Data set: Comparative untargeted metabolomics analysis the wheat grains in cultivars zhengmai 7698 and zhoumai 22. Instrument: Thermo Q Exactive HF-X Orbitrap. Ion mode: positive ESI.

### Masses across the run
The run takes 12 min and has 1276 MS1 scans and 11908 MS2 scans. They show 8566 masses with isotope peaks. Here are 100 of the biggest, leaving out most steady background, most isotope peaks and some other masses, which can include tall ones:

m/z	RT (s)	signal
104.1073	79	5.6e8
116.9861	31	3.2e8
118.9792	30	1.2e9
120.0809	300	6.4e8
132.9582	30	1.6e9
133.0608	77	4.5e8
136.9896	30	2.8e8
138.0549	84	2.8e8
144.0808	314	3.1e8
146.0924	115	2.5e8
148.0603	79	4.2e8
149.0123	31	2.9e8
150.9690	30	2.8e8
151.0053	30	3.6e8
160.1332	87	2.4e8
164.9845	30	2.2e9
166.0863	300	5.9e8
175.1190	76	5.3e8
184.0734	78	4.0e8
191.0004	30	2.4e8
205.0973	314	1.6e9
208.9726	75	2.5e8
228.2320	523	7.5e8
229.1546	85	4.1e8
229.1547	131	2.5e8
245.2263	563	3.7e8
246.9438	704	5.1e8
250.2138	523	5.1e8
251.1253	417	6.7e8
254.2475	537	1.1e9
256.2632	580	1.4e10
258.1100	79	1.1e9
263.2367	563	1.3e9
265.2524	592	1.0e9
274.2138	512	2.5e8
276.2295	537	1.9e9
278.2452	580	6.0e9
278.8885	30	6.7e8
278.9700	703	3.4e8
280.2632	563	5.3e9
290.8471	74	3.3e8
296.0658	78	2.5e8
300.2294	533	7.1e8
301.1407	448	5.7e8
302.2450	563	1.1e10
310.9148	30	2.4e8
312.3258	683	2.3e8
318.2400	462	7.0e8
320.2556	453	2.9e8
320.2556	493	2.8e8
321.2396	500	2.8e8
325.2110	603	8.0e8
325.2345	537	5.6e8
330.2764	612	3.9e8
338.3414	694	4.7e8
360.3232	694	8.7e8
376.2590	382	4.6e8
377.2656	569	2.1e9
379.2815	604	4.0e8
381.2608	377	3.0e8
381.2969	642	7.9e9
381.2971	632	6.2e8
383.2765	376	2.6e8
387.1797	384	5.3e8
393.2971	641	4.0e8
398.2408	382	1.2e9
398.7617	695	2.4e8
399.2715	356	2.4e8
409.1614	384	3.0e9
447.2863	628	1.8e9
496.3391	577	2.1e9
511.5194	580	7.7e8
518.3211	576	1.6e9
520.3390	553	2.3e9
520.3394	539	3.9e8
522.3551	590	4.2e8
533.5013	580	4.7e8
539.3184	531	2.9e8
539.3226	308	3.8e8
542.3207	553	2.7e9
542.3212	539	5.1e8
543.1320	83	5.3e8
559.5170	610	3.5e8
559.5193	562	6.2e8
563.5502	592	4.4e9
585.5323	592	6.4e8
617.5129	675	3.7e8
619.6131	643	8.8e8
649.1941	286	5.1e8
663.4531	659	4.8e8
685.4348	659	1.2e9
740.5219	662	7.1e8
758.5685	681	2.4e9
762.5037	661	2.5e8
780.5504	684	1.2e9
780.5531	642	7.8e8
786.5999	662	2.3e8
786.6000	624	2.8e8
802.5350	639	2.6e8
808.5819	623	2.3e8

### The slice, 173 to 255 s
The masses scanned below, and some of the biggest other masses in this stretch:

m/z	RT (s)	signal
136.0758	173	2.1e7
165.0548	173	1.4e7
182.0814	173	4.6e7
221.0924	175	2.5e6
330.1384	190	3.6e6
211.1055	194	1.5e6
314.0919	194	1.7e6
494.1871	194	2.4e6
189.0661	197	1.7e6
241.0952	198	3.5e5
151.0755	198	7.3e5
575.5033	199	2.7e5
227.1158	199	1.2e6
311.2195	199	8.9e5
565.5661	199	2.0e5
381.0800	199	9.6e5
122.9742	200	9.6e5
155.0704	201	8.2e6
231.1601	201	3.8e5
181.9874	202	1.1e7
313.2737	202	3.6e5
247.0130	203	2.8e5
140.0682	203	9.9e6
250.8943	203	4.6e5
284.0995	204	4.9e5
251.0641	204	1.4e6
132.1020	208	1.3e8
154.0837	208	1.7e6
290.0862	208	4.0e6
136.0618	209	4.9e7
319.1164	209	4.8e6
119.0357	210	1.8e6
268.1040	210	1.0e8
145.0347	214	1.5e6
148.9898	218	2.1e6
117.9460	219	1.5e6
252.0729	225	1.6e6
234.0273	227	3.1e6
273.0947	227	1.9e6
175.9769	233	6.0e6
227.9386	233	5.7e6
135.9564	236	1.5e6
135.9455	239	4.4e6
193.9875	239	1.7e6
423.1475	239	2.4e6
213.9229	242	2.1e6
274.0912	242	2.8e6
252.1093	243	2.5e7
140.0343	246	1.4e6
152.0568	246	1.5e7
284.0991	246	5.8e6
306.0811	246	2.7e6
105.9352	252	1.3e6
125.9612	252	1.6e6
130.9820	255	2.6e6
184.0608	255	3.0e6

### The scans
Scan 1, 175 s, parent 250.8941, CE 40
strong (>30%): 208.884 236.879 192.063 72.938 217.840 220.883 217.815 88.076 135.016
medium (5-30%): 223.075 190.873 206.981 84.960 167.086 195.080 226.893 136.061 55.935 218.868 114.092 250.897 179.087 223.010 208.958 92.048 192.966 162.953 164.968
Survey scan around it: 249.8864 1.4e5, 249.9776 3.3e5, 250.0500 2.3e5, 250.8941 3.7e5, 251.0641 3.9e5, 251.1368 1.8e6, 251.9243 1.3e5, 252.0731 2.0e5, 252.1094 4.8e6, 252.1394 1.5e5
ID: Likely inorganic or metal-containing ion. The spectrum may be mixed.

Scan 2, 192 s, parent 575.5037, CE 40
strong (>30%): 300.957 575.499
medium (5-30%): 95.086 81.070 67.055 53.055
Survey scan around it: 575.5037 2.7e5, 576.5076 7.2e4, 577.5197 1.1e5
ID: Fragments with one fitting formula: 95.086 C7H11+, 81.070 C6H9+, 67.055 C5H7+.

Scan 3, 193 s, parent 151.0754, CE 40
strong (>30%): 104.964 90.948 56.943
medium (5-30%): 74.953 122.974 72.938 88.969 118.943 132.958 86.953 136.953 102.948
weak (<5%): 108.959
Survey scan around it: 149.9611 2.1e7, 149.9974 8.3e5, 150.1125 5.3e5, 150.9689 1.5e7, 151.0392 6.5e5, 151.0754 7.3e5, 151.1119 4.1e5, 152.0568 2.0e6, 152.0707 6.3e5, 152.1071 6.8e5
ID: Likely inorganic or metal-containing ion. The spectrum may be mixed.

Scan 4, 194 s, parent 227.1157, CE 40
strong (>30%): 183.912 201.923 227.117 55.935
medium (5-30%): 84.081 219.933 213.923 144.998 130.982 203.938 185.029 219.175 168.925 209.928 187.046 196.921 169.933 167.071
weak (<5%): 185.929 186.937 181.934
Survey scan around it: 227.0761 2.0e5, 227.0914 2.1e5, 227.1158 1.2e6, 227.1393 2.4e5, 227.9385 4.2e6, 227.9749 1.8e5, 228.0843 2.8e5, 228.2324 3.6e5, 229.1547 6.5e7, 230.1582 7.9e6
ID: Composition C12H16N2NaO+; not identified further. Another ion of the same compound would help confirm this. Much of the strong signal is not assigned to this ion. The spectrum may be mixed.

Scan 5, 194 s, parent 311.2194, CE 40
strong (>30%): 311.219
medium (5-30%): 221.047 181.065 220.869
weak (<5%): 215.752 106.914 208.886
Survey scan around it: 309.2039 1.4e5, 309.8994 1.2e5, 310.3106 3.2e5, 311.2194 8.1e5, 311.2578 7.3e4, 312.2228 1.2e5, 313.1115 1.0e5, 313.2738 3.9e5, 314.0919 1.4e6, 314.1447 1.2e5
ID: Ion formula probably C16H32NaO4+. Another ion of the same compound would help confirm this.

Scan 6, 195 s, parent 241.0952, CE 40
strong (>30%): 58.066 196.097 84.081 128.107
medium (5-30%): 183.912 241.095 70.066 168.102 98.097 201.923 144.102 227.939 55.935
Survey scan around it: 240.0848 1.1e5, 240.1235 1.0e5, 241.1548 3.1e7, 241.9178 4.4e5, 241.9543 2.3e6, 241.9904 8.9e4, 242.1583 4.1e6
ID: Fragments with one fitting formula: 98.097 C6H12N+, 84.081 C5H10N+, 70.066 C4H8N+, 58.066 C3H8N+. Often a marker: 84.081 (lysine or pipecolate immonium); isomers are possible. Formula candidates: C12H14N2NaO2+ 0.08. The spectrum may be mixed.

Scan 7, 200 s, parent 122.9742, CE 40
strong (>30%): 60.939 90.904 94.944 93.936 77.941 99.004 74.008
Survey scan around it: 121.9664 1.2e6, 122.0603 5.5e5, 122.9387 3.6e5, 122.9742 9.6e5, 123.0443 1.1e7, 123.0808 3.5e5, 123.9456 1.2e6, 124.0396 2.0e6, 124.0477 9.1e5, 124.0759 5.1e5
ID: Likely inorganic or metal-containing ion. The spectrum may be mixed.

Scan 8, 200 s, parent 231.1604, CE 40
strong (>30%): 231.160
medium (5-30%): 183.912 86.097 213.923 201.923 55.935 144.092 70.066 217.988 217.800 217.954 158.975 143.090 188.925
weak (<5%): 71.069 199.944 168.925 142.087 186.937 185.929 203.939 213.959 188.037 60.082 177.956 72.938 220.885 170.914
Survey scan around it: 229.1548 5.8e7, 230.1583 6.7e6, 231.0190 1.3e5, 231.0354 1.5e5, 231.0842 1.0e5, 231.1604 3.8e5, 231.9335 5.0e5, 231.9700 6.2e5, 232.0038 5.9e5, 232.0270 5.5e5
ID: Fragments with one fitting formula: 86.097 C5H12N+, 70.066 C4H8N+, 60.082 C3H10N+. Often a marker: 86.097 (leucine or isoleucine immonium), 70.066 (proline immonium); isomers are possible. The spectrum may be mixed.

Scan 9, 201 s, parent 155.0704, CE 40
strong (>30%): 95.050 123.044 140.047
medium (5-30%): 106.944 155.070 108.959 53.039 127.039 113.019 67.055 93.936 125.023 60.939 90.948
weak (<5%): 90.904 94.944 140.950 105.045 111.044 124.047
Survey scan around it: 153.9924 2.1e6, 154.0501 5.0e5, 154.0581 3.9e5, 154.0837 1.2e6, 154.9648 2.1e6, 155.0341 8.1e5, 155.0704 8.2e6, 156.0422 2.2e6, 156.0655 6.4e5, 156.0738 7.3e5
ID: Composition C8H11O3+; not identified further. Possibly formed in the source.
Annotated peaks: 155.070 precursor; 140.047 C7H8O3+•; 127.039 C6H7O3+ loss of C2H4; 125.023 C6H5O3+ loss of C2H6; 123.044 C7H7O2+ loss of CH4O; 111.044 C6H7O2+ loss of C2H4O; 95.050 C6H7O+ loss of C2H4O2; 67.055 C5H7+ loss of C3H4O3; 53.039 C4H5+

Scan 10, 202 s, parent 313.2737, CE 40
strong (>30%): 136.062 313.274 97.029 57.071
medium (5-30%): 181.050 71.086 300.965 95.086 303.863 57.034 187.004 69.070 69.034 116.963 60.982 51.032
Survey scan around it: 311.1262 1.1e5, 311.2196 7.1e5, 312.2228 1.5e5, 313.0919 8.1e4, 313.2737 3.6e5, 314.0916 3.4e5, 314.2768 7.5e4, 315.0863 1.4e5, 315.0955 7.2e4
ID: Ion formula probably C19H37O3+. This scan alone may not settle the call.

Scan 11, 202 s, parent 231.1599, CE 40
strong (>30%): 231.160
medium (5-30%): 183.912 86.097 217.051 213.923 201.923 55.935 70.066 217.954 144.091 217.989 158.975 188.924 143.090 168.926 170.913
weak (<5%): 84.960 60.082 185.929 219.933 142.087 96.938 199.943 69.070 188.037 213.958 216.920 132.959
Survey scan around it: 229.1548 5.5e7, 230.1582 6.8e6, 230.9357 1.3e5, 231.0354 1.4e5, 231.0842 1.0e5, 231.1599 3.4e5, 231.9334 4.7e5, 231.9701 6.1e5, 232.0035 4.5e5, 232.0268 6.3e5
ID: Fragments with one fitting formula: 86.097 C5H12N+, 70.066 C4H8N+, 69.070 C5H9+, 60.082 C3H10N+. Often a marker: 86.097 (leucine or isoleucine immonium), 70.066 (proline immonium); isomers are possible. The spectrum may be mixed.

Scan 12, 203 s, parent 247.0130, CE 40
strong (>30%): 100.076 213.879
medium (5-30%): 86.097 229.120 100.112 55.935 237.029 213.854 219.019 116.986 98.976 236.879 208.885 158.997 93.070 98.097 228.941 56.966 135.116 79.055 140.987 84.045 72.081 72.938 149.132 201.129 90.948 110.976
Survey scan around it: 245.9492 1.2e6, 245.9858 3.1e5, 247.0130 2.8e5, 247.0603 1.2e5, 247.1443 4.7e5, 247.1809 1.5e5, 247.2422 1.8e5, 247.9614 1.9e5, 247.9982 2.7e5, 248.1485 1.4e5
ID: Fragments with one fitting formula: 84.045 C4H6NO+. The spectrum may be mixed.

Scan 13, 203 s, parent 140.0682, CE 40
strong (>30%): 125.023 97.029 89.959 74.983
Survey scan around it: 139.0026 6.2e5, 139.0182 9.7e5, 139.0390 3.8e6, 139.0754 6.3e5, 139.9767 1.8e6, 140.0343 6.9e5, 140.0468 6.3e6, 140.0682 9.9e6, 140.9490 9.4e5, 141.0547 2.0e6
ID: Ion formula probably C5H11NNaO2+. Possibly formed in the source. Much of the strong signal is not assigned to this ion.

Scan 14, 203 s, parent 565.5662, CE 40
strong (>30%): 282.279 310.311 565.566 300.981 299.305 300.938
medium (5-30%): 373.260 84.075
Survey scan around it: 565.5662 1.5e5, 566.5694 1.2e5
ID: Tentatively N-[2-(hexadecanoylamino)ethyl]octadecanamide, CCCCCCCCCCCCCCCCCC(=O)NCCNC(=O)CCCCCCCCCCCCCCC or a related isomer (C36H72N2O2, [M+H]+). Class: Fatty Acyls.
Chance of each structure for C36H72N2O2 [M+H]+: N-[2-(hexadecanoylamino)ethyl]octadecanamide, CCCCCCCCCCCCCCCCCC(=O)NCCNC(=O)CCCCCCCCCCCCCCC (0.48); other (0.52)
Annotated peaks: 565.566 precursor; 310.311 C20H40NO+; 282.279 C18H36NO+

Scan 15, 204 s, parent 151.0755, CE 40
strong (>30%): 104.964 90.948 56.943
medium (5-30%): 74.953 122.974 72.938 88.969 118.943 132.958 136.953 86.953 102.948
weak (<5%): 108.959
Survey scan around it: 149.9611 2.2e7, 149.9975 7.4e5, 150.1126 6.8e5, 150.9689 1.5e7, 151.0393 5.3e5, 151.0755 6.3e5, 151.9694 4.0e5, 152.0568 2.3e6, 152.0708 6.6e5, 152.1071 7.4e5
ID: Likely inorganic or metal-containing ion. The spectrum may be mixed.

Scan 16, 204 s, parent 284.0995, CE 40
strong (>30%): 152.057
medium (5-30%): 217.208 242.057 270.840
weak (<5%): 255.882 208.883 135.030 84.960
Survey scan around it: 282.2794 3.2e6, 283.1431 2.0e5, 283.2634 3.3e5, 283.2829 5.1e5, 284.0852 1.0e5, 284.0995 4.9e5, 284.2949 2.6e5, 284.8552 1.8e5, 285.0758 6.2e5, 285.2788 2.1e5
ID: Likely formula C10H13N5O5 ([M+H]+, ion C10H14N5O5+). Another ion of the same compound would help confirm this.
Annotated peaks: 152.057 C5H6N5O+; 135.030 C5H3N4O+

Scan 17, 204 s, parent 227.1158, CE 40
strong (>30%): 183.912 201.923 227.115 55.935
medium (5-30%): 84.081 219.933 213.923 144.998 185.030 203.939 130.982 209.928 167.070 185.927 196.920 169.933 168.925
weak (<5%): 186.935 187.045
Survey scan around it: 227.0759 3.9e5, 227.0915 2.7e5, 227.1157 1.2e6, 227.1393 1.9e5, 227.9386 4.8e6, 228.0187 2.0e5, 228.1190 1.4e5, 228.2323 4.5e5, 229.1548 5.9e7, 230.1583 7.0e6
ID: Composition C12H16N2NaO+; not identified further. Another ion of the same compound would help confirm this. Much of the strong signal is not assigned to this ion. The spectrum may be mixed.

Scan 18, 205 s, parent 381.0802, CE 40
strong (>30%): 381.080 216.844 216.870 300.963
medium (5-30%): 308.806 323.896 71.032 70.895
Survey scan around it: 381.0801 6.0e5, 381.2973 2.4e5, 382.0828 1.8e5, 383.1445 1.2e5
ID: Likely inorganic or metal-containing ion.

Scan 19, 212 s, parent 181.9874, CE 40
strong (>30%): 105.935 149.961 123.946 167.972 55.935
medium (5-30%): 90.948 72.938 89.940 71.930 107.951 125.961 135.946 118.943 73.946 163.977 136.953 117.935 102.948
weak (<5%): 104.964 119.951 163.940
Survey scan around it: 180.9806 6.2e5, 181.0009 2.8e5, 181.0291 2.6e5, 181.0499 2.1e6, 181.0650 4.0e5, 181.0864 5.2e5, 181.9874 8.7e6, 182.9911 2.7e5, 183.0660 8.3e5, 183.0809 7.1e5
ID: Likely inorganic or metal-containing ion.

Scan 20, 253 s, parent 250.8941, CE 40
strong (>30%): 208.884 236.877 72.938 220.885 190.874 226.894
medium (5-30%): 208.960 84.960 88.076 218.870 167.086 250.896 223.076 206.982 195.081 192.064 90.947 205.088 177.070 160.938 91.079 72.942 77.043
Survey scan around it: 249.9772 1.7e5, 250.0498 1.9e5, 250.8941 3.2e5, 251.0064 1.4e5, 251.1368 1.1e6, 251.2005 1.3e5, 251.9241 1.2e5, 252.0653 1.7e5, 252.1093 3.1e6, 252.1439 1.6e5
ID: Likely inorganic or metal-containing ion. The spectrum may be mixed.

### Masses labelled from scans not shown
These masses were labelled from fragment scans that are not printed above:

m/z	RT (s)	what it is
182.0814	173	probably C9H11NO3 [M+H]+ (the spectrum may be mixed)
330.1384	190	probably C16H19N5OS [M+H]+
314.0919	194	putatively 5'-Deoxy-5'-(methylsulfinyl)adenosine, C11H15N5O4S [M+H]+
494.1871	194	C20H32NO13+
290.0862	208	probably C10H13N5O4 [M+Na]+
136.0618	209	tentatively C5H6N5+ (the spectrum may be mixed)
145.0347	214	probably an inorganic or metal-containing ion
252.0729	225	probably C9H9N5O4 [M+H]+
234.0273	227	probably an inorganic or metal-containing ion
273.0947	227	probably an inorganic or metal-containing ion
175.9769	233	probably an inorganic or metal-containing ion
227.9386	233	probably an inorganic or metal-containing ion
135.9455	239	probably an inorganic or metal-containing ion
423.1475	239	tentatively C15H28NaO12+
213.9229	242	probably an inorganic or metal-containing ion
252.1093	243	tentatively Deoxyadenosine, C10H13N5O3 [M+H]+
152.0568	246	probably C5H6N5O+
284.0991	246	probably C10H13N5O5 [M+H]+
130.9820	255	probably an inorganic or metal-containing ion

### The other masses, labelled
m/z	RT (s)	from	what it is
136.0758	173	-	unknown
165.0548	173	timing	probably [M+H-NH3]+ of the molecule that gives 182.0814 (C9H11NO3)
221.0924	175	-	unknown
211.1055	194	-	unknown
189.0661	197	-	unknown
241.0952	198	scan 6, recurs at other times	unknown (perhaps background, or a peak's tail)
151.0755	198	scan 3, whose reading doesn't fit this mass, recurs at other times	unknown (perhaps background, or a peak's tail)
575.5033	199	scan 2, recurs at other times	unknown (perhaps background, or a peak's tail)
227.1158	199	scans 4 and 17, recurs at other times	probably C12H16N2NaO+ (the spectrum may be mixed) (perhaps background, or a peak's tail)
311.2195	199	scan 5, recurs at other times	tentatively C16H32NaO4+ (perhaps background, or a peak's tail)
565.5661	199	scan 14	tentatively N-[2-(hexadecanoylamino)ethyl]octadecanamide or an isomer, C36H72N2O2 [M+H]+, usually a lab contaminant
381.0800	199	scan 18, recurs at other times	probably an inorganic or metal-containing ion (perhaps background, or a peak's tail)
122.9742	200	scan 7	probably an inorganic or metal-containing ion
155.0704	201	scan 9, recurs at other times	C8H11O3+ (perhaps background, or a peak's tail)
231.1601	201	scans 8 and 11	unknown
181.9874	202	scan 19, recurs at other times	probably an inorganic or metal-containing ion (perhaps background, or a peak's tail)
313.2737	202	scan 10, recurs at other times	tentatively C19H37O3+ (perhaps background, or a peak's tail)
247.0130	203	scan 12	unknown
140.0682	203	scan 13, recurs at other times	tentatively C5H11NNaO2+ (the spectrum may be mixed) (perhaps background, or a peak's tail)
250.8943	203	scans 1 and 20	probably an inorganic or metal-containing ion
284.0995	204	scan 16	probably C10H13N5O5 [M+H]+
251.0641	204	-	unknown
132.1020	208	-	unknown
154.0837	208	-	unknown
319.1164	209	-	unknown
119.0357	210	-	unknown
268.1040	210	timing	probably [M+H]+ of the molecule that gives 290.0862 (C10H13N5O4)
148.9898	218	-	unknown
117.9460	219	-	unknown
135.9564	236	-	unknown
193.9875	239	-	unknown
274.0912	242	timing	probably [M+Na]+ of the molecule that gives 252.1093 (tentatively Deoxyadenosine)
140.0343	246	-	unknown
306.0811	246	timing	probably [M+Na]+ of the molecule that gives 284.0991 (C10H13N5O5)
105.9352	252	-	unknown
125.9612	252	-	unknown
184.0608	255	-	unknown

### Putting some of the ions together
- At 173 s, 2 masses probably come from one molecule, C9H11NO3: 182.0814 [M+H]+ and 165.0548 [M+H-NH3]+.
- At 208 s, 2 masses probably come from one molecule, C10H13N5O4: 290.0862 [M+Na]+ and 268.1040 [M+H]+.
- At 243 s, 2 masses probably come from one molecule, tentatively Deoxyadenosine (C10H13N5O3): 252.1093 [M+H]+ and 274.0912 [M+Na]+.
- At 246 s, 2 masses probably come from one molecule, C10H13N5O5: 284.0991 [M+H]+ and 306.0811 [M+Na]+.